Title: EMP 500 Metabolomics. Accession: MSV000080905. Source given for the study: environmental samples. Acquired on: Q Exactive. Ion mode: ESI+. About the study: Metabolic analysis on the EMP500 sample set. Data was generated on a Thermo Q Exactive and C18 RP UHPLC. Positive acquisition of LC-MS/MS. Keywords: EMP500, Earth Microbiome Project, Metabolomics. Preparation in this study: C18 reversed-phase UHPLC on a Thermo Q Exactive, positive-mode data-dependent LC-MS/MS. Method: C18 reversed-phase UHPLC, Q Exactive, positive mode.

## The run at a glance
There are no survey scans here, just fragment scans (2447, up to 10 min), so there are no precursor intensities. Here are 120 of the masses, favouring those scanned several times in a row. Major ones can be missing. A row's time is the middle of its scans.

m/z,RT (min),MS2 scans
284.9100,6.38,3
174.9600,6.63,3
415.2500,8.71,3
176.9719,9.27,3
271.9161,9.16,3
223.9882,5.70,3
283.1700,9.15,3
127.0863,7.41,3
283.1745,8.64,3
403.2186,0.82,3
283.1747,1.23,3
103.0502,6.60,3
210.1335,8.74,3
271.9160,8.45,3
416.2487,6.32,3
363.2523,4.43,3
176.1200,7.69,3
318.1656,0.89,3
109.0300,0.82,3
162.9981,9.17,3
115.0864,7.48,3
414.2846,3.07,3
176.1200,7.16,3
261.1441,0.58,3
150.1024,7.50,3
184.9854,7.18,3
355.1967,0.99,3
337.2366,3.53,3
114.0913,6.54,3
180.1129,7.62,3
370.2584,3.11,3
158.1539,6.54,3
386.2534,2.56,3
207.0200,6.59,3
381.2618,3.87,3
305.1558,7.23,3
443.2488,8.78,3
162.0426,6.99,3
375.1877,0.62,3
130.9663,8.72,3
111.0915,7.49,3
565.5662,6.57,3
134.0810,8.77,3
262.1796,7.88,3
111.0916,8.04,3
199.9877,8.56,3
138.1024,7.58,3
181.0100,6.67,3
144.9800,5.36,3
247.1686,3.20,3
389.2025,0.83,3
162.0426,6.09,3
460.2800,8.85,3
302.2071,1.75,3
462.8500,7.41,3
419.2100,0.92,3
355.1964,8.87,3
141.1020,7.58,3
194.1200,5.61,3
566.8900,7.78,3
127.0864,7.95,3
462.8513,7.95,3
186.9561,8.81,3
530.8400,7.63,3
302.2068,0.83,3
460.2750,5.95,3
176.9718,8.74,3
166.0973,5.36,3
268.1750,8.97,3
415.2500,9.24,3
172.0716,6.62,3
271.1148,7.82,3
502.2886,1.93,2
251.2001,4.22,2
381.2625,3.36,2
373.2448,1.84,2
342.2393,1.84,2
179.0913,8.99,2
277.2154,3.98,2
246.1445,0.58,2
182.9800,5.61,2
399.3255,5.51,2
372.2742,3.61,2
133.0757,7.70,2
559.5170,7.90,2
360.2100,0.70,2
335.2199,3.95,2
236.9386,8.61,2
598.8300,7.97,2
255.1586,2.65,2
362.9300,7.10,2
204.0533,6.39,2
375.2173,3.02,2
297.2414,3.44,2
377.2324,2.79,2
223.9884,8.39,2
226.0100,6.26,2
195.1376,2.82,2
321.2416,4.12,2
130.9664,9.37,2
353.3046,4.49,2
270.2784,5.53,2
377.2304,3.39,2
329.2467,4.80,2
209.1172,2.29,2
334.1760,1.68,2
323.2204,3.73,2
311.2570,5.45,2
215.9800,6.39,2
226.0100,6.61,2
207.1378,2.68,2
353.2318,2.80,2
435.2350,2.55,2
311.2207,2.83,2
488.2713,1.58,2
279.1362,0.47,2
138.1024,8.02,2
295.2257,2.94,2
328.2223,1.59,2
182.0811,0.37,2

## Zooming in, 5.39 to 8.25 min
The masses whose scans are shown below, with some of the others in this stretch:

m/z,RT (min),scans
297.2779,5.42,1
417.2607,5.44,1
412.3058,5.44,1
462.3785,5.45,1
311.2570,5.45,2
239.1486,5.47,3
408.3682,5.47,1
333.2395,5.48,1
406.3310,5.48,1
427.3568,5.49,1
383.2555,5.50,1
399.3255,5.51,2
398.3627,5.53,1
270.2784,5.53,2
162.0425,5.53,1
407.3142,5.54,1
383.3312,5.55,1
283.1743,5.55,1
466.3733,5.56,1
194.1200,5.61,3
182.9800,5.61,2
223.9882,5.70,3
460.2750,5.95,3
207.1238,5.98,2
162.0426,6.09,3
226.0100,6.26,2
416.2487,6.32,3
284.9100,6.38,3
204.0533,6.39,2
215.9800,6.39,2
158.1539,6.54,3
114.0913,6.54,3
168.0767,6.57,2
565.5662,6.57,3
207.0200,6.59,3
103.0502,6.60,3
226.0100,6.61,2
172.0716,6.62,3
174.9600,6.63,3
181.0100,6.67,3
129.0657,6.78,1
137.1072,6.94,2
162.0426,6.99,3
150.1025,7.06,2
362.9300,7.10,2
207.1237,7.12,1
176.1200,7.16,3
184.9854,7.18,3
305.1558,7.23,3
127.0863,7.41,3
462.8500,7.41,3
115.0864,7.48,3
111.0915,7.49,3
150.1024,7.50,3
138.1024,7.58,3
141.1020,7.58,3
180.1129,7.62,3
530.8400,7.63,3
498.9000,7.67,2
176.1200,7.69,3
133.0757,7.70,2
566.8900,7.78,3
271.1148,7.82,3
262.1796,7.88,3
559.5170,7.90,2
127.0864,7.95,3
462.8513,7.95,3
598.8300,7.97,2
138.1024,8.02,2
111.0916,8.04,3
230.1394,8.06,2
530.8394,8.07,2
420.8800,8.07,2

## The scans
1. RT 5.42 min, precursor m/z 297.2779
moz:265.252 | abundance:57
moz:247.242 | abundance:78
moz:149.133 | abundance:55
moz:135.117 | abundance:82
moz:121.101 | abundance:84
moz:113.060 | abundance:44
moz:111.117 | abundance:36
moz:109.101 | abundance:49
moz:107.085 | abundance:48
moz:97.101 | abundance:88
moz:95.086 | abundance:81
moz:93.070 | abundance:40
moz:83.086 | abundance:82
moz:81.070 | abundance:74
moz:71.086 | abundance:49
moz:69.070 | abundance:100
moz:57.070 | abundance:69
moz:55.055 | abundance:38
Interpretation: Tentatively the lipid FA 18:1 methyl ester (C19H36O2, [M+H]+).
Peaks:
55.055 = C4H7+
57.070 = C4H9+
69.070 = C5H9+
71.086 = C5H11+
81.070 = C6H9+
83.086 = C6H11+
93.070 = C7H9+
95.086 = C7H11+
97.101 = C7H13+
107.085 = C8H11+
109.101 = C8H13+
111.117 = C8H15+
113.060 = C6H9O2+
135.117 = C10H15+
149.133 = C11H17+
247.242 = C18H31+
265.252 = C18H33O+ loss of CH4O

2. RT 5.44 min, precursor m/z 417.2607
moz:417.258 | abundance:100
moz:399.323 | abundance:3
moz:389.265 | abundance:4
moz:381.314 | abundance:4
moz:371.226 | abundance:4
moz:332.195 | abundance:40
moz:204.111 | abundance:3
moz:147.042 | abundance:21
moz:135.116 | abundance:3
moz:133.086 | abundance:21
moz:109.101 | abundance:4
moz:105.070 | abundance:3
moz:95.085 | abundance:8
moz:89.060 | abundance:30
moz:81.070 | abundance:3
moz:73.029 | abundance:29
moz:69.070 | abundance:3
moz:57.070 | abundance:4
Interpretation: Small ions: 109.101 C8H13+, 105.070 C8H9+, 95.085 C7H11+, 89.060 C4H9O2+, 81.070 C6H9+, 73.029 C3H5O2+, 69.070 C5H9+, 57.070 C4H9+. Ranked ion formulas (unconfirmed): C23H38NaO5+, score 0.12. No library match.

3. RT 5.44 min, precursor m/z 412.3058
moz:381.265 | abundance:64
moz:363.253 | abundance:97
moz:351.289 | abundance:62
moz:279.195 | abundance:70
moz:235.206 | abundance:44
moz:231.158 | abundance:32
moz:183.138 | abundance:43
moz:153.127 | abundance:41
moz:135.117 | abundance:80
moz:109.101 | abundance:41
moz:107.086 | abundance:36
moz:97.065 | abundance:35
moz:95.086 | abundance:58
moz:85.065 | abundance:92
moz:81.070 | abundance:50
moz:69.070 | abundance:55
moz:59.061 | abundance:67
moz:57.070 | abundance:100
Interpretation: Best ion formula, uncertain: C23H42NO5+.
Peaks:
57.070 = C4H9+
69.070 = C5H9+
81.070 = C6H9+
85.065 = C5H9O+
95.086 = C7H11+
97.065 = C6H9O+
107.086 = C8H11+
109.101 = C8H13+
135.117 = C10H15+
153.127 = C10H17O+
183.138 = C11H19O2+
231.158 = C12H23O4+
235.206 = C16H27O+
279.195 = C17H27O3+
351.289 = C22H39O3+ loss of CH3NO2
363.253 = C22H35O4+
381.265 = C22H37O5+ loss of CH5N

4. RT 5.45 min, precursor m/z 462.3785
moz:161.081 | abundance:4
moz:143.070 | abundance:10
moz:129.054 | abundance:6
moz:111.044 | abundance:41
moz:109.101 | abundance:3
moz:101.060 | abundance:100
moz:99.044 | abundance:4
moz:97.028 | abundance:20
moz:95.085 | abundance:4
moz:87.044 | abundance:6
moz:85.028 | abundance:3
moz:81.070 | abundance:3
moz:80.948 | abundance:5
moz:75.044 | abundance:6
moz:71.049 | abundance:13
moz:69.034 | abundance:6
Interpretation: Ranked ion formulas (unconfirmed): C25H52NO6+, score 0.52. The first would be C25H48O6 as [M+NH4]+. Assuming C25H52NO6+: assigned product ions: 161.081 C7H13O4+, 143.070 C7H11O3+, 129.054 C6H9O3+, 111.044 C6H7O2+, 101.060 C5H9O2+, 97.028 C5H5O2+, 87.044 C4H7O2+, 75.044 C3H7O2+, 71.049 C4H7O+, 69.034 C4H5O+. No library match.

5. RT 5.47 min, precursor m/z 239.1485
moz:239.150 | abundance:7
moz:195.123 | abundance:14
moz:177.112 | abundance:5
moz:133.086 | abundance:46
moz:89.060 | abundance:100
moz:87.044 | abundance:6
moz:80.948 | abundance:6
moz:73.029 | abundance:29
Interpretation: Likely pentaethylene glycol, OCCOCCOCCOCCOCCO (C10H22O6, [M+H]+). Class: Organooxygen compounds.
Candidates for C10H22O6 [M+H]+, with the chance of each:
pentaethylene glycol, OCCOCCOCCOCCOCCO: 0.88
something else: 0.12
Peaks:
73.029 = C3H5O2+
87.044 = C4H7O2+
89.060 = C4H9O2+ (piece *CCOCCO)
133.086 = C6H13O3+ (piece *CCOCCOCCO)
177.112 = C8H17O4+ (piece *CCOCCOCCOCCO)
195.123 = C8H19O5+ loss of C2H4O
239.150 = precursor

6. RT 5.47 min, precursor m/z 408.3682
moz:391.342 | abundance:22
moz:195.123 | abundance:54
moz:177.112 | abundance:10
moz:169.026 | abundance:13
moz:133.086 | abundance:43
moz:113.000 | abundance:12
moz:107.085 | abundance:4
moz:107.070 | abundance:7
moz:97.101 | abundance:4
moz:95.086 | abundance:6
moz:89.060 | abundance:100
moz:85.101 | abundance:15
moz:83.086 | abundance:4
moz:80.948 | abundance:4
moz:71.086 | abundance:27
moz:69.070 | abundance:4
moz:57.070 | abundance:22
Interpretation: [M+NH4]+ of C22H46O5; a weak lead is 2-[2-[2-(2-tetradecoxyethoxy)ethoxy]ethoxy]ethanol, CCCCCCCCCCCCCCOCCOCCOCCOCCO or something close to it. Class: Organooxygen compounds.
Peaks:
57.070 = C4H9+
69.070 = C5H9+
71.086 = C5H11+
85.101 = C6H13+
95.086 = C7H11+
107.070 = C4H11O3+
195.123 = C8H19O5+
391.342 = C22H47O5+ loss of NH3

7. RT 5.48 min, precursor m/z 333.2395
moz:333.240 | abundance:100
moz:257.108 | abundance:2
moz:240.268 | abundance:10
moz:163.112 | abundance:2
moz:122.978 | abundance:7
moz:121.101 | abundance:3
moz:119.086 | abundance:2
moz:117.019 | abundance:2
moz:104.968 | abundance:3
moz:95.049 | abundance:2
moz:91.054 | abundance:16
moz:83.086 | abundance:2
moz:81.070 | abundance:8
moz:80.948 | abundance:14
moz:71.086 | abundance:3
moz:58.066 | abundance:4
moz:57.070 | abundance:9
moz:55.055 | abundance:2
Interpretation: Best ion formula, uncertain: C19H34NaO3+.
Peaks:
55.055 = C4H7+
57.070 = C4H9+
71.086 = C5H11+
81.070 = C6H9+
83.086 = C6H11+
91.054 = C7H7+
95.049 = C6H7O+
119.086 = C9H11+
163.112 = C11H15O+
333.240 = precursor

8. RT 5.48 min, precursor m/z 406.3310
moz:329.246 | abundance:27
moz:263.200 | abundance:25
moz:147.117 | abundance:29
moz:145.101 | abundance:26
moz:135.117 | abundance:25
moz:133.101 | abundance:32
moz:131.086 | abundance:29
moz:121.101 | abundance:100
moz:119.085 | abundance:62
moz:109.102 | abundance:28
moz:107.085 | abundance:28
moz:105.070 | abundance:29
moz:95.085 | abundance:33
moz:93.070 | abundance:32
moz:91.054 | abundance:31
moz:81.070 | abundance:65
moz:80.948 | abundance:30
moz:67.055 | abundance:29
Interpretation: The ion is C25H44NO3+.
Candidates for C25H40O3 [M+NH4]+, with the chance of each:
COC(=O)CCC(C)C1CCC2=C3CCC4CC(O)CCC4(C)C3CCC21C: 0.06
C=C1CC2CC(O)CCC2(C)C2CCC3(C)C(C(C)CCC(=O)O)CCC3C12: 0.05
something else: 0.89
Peaks:
67.055 = C5H7+
81.070 = C6H9+
91.054 = C7H7+
93.070 = C7H9+
95.085 = C7H11+
105.070 = C8H9+
107.085 = C8H11+
109.102 = C8H13+
119.085 = C9H11+
131.086 = C10H11+
133.101 = C10H13+
135.117 = C10H15+
145.101 = C11H13+
147.117 = C11H15+
263.200 = C17H27O2+
329.246 = C22H33O2+

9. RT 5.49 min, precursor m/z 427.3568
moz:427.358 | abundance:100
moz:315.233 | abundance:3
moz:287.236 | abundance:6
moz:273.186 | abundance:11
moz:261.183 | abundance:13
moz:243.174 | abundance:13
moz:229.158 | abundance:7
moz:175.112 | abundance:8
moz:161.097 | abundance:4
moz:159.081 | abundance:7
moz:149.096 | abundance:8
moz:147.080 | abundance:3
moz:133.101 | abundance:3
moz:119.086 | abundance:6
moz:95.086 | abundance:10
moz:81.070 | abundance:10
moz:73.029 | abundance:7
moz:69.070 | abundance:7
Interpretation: C29H47O2+; most likely C29H46O2 as [M+H]+. No structure assigned.
Peaks:
69.070 = C5H9+
73.029 = C3H5O2+
81.070 = C6H9+
95.086 = C7H11+
119.086 = C9H11+
133.101 = C10H13+
147.080 = C10H11O+
149.096 = C10H13O+
159.081 = C11H11O+
161.097 = C11H13O+
175.112 = C12H15O+
229.158 = C16H21O+
243.174 = C17H23O+
273.186 = C18H25O2+
287.236 = C20H31O+
315.233 = C21H31O2+
427.358 = precursor

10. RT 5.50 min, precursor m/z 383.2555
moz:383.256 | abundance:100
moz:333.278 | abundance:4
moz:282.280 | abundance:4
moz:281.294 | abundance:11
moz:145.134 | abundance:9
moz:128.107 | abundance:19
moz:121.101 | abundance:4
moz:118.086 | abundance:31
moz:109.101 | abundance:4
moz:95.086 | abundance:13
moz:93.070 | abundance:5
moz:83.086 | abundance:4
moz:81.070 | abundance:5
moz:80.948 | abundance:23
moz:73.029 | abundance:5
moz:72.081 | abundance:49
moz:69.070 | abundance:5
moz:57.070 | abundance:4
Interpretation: The ion is C23H36NaO3+. This ion alone may not settle the call. Some main peaks are unassigned, so the spectrum may be mixed.

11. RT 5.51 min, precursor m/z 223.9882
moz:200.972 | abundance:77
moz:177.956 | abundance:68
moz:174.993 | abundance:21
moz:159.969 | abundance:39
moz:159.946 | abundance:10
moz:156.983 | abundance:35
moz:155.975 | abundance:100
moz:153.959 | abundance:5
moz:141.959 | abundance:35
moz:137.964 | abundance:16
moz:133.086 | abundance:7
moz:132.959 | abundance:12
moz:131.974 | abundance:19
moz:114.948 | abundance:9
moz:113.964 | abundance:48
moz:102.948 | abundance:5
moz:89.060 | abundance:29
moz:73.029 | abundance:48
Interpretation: Reads as inorganic or metal-containing ion.

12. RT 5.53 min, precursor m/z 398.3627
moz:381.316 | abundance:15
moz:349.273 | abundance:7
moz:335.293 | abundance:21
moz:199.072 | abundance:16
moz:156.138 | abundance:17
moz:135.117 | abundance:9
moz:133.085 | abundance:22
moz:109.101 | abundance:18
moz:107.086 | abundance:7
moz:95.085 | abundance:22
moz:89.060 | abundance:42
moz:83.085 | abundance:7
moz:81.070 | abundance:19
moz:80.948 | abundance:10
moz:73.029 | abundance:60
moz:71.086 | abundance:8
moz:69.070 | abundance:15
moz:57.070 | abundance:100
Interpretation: C24H48NO3+; most likely C24H44O3 as [M+NH4]+. No structure assigned.
Peaks:
57.070 = C4H9+
69.070 = C5H9+
71.086 = C5H11+
73.029 = C3H5O2+
81.070 = C6H9+
83.085 = C6H11+
95.085 = C7H11+
107.086 = C8H11+
109.101 = C8H13+
135.117 = C10H15+
156.138 = C9H18NO+
335.293 = C22H39O2+

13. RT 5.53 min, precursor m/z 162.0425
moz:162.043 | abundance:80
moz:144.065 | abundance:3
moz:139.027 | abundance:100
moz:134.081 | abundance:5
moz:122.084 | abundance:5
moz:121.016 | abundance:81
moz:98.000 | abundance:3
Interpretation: Reads as calcium adduct ion (CaC2H10N4O2+).

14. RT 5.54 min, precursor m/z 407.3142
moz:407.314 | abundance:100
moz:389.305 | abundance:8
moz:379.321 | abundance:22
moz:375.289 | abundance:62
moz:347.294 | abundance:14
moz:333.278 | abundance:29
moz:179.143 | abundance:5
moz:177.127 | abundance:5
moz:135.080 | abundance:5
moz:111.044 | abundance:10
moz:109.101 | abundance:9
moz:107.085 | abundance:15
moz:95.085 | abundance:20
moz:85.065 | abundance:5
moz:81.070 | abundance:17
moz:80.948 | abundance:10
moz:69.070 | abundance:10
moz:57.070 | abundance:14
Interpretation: Best ion formula, uncertain: C25H43O4+.
Peaks:
57.070 = C4H9+
69.070 = C5H9+
81.070 = C6H9+
85.065 = C5H9O+
95.085 = C7H11+
107.085 = C8H11+
109.101 = C8H13+
111.044 = C6H7O2+
135.080 = C9H11O+
177.127 = C12H17O+
179.143 = C12H19O+
333.278 = C22H37O2+ loss of C3H6O2
347.294 = C23H39O2+ loss of C2H4O2
375.289 = C24H39O3+ loss of CH4O
379.321 = C24H43O3+ loss of CO
389.305 = C25H41O3+ loss of H2O
407.314 = precursor

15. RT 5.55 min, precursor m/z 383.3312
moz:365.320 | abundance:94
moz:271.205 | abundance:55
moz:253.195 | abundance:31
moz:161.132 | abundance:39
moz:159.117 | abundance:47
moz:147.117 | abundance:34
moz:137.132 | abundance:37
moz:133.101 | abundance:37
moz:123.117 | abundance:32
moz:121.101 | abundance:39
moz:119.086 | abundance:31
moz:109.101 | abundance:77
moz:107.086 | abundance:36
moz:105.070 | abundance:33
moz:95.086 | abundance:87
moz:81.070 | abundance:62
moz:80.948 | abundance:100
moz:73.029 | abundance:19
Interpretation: Losses from the precursor: H2O to 365.320. Small ions: 161.132 C12H17+, 159.117 C12H15+, 147.117 C11H15+, 137.132 C10H17+, 133.101 C10H13+, 123.117 C9H15+, 119.086 C9H11+, 109.101 C8H13+, 107.086 C8H11+, 105.070 C8H9+, 95.086 C7H11+, 81.070 C6H9+, 73.029 C3H5O2+. No confident formula. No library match.

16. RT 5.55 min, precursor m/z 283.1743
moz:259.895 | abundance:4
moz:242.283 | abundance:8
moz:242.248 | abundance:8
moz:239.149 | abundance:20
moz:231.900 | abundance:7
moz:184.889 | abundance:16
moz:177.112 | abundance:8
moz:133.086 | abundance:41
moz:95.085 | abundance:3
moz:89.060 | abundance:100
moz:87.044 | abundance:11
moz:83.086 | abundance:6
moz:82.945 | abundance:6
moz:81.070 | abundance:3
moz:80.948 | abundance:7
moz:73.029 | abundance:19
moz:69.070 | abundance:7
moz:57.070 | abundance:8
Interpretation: Likely Hexaethylene glycol, OCCOCCOCCOCCOCCOCCO (C12H26O7, [M+H]+). Class: Organooxygen compounds.
Candidates for C12H26O7 [M+H]+, with the chance of each:
Hexaethylene glycol, OCCOCCOCCOCCOCCOCCO: 0.86
something else: 0.14
Peaks:
57.070 = C4H9+
69.070 = C5H9+
73.029 = C3H5O2+
83.086 = C6H11+
87.044 = C4H7O2+
89.060 = C4H9O2+ (piece *CCOCCO)
133.086 = C6H13O3+ (piece *CCOCCOCCO)
177.112 = C8H17O4+ (piece *CCOCCOCCOCCO)
239.149 = C10H23O6+ loss of C2H4O

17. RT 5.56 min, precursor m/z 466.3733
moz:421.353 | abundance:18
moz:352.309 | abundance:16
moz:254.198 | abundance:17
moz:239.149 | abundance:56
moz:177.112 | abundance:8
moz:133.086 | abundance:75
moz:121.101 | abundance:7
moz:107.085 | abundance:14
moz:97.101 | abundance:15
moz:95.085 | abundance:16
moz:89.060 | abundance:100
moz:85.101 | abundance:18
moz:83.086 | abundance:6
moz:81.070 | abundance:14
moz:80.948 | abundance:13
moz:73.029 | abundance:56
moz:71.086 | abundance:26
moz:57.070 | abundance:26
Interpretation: C24H52NO7+; most likely C24H48O7 as [M+NH4]+. No structure assigned. This scan alone may not settle the call.
Candidates for C24H48O7 [M+NH4]+, with the chance of each:
CCCCCCCCCCCCCOCCOCCOCCOCCOCC(=O)OC: 0.45
CCCCCCCCCCCCCOCCOCCOCCOCCOCCC(=O)O: 0.14
something else: 0.41
Peaks:
57.070 = C4H9+
71.086 = C5H11+
73.029 = C3H5O2+
81.070 = C6H9+
83.086 = C6H11+
85.101 = C6H13+
95.085 = C7H11+
97.101 = C7H13+
107.085 = C8H11+
239.149 = C10H23O6+
421.353 = C23H49O6+ loss of CH3NO

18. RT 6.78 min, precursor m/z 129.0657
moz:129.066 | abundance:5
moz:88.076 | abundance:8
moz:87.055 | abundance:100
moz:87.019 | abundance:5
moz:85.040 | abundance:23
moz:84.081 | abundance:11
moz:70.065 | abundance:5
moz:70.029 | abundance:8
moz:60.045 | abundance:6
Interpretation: The ion is C5H9N2O2+.
Peaks:
60.045 = C2H6NO+ loss of C3H3NO
70.029 = C3H4NO+ loss of C2H5NO
70.065 = C4H8N+ loss of CHNO2
85.040 = C3H5N2O+ loss of C2H4O
87.019 = C2H3N2O2+ loss of C3H6
87.055 = C3H7N2O+ loss of C2H2O
129.066 = precursor

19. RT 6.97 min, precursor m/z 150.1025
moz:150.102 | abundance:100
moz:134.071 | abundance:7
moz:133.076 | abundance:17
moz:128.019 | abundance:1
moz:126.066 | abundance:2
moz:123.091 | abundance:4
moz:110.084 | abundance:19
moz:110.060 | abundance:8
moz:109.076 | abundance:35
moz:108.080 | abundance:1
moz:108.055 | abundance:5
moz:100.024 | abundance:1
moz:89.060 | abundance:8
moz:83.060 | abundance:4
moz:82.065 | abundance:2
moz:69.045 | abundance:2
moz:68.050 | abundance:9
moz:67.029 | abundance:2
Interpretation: The ion is C8H12N3+.
Peaks:
67.029 = C3H3N2+ loss of C5H9N
68.050 = C4H6N+ loss of C4H6N2
69.045 = C3H5N2+ loss of C5H7N
82.065 = C5H8N+ loss of C3H4N2
83.060 = C4H7N2+ loss of C4H5N
108.055 = C5H6N3+ loss of C3H6
108.080 = C7H10N+ loss of CH2N2
109.076 = C6H9N2+ loss of C2H3N
123.091 = C7H11N2+ loss of HCN
133.076 = C8H9N2+ loss of NH3
134.071 = C7H8N3+ loss of CH4
150.102 = precursor

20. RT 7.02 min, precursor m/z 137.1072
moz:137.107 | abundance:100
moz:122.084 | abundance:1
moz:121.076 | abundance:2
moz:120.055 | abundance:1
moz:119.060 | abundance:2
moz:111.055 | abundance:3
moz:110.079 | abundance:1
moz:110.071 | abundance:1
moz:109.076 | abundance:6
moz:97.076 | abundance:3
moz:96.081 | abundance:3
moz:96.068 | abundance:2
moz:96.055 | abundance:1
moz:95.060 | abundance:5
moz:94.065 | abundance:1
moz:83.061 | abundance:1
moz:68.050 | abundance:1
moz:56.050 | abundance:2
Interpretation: The ion is C8H13N2+.
Peaks:
56.050 = C3H6N+ loss of C5H7N
68.050 = C4H6N+ loss of C4H7N
83.061 = C4H7N2+ loss of C4H6
94.065 = C6H8N+ loss of C2H5N
95.060 = C5H7N2+ loss of C3H6
96.081 = C6H10N+ loss of C2H3N
97.076 = C5H9N2+ loss of C3H4
109.076 = C6H9N2+ loss of C2H4
121.076 = C7H9N2+ loss of CH4
122.084 = C7H10N2+•
137.107 = precursor

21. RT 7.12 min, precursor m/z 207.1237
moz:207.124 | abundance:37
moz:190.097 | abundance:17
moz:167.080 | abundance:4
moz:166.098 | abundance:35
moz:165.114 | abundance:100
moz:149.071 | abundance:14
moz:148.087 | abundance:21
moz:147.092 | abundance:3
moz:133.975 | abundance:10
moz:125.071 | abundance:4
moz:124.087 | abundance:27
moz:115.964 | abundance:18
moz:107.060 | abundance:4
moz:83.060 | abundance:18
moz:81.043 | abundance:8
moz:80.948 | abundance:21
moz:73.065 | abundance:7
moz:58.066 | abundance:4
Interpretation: The ion is C10H15N4O+.
Peaks:
73.065 = C4H9O+
83.060 = C4H7N2+
107.060 = C6H7N2+
124.087 = C6H10N3+ loss of C4H5NO
148.087 = C8H10N3+ loss of C2H5NO
149.071 = C8H9N2O+ loss of C2H6N2
165.114 = C8H13N4+ loss of C2H2O
166.098 = C8H12N3O+ loss of C2H3N
190.097 = C10H12N3O+ loss of NH3
207.124 = precursor

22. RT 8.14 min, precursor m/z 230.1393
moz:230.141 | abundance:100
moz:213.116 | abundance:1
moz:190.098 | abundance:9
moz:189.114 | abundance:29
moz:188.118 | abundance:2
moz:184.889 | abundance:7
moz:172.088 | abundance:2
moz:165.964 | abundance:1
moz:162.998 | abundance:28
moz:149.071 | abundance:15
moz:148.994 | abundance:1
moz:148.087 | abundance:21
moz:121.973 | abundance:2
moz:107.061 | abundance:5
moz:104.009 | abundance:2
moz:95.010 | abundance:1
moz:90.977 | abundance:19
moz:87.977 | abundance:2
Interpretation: Best ion formula, uncertain: C12H16N5+.

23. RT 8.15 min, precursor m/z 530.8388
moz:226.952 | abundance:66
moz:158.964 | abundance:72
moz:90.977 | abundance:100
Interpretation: Reads as salt cluster ion (C5H9O12Cl2Na7K+).

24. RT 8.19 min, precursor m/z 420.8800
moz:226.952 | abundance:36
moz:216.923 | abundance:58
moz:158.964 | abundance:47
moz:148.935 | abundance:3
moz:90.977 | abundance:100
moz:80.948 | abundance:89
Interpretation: Reads as inorganic or metal-containing ion.

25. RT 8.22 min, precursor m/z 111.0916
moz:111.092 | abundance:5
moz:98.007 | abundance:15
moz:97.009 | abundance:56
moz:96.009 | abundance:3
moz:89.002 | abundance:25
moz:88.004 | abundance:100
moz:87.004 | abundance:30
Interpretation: The ion is C6H11N2+. This scan alone may not settle the call. Some main peaks are unassigned, so the spectrum may be mixed.

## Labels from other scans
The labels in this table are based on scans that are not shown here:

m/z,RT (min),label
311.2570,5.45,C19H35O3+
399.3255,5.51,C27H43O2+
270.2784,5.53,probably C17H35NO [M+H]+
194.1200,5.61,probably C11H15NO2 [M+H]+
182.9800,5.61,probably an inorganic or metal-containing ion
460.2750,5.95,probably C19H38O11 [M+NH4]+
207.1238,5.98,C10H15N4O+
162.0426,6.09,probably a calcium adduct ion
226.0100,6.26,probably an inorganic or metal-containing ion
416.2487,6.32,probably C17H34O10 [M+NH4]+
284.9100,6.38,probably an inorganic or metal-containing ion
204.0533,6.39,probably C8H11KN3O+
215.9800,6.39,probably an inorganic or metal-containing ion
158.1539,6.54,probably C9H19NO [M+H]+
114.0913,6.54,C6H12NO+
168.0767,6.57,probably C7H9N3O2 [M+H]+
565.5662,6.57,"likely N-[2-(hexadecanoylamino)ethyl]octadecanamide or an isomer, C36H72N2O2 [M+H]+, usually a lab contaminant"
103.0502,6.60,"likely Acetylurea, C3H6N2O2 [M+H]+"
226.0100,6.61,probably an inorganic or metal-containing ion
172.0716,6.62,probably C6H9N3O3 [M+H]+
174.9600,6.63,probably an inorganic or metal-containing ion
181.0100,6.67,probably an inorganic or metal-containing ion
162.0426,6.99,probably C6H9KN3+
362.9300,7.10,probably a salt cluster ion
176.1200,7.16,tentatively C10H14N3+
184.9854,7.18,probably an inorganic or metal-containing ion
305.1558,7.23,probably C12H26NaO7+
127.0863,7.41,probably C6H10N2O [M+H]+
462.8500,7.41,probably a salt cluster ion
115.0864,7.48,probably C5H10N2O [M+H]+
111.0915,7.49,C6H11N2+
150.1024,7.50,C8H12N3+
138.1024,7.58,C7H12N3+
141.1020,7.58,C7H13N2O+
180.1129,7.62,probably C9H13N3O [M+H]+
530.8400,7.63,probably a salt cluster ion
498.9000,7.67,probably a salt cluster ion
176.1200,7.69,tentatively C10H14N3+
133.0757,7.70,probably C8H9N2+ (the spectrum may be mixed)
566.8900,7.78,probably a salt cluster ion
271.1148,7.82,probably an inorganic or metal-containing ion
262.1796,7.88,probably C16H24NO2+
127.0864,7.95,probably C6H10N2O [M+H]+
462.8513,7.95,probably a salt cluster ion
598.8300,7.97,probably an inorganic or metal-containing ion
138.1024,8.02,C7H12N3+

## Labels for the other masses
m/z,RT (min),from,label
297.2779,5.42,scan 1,"tentatively FA 18:1 methyl ester, C19H36O2 [M+H]+"
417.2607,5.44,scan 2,not assigned
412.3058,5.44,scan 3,tentatively C23H42NO5+
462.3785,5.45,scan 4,not assigned
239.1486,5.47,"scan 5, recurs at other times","likely pentaethylene glycol, C10H22O6 [M+H]+, usually a lab contaminant (perhaps background, or a peak's tail)"
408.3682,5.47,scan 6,"tentatively 2-[2-[2-(2-tetradecoxyethoxy)ethoxy]ethoxy]ethanol or an isomer, C22H46O5 [M+NH4]+, usually a lab contaminant"
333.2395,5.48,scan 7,tentatively C19H34NaO3+
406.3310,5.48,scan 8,C25H44NO3+
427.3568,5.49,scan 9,probably C29H46O2 [M+H]+
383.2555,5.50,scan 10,probably C23H36NaO3+ (the spectrum may be mixed)
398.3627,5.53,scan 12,probably C24H44O3 [M+NH4]+
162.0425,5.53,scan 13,probably a calcium adduct ion
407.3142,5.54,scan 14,tentatively C25H43O4+
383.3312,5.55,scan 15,not assigned
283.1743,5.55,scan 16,"likely Hexaethylene glycol, C12H26O7 [M+H]+, usually a lab contaminant"
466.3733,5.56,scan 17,probably C24H48O7 [M+NH4]+
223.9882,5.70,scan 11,probably an inorganic or metal-containing ion
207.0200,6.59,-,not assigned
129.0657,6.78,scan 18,C5H9N2O2+
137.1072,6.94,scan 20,C8H13N2+
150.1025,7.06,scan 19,C8H12N3+
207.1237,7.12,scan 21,C10H15N4O+
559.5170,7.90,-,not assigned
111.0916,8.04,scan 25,probably C6H11N2+ (the spectrum may be mixed)
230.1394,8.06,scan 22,tentatively C12H16N5+
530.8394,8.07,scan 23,probably a salt cluster ion
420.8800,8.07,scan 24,probably an inorganic or metal-containing ion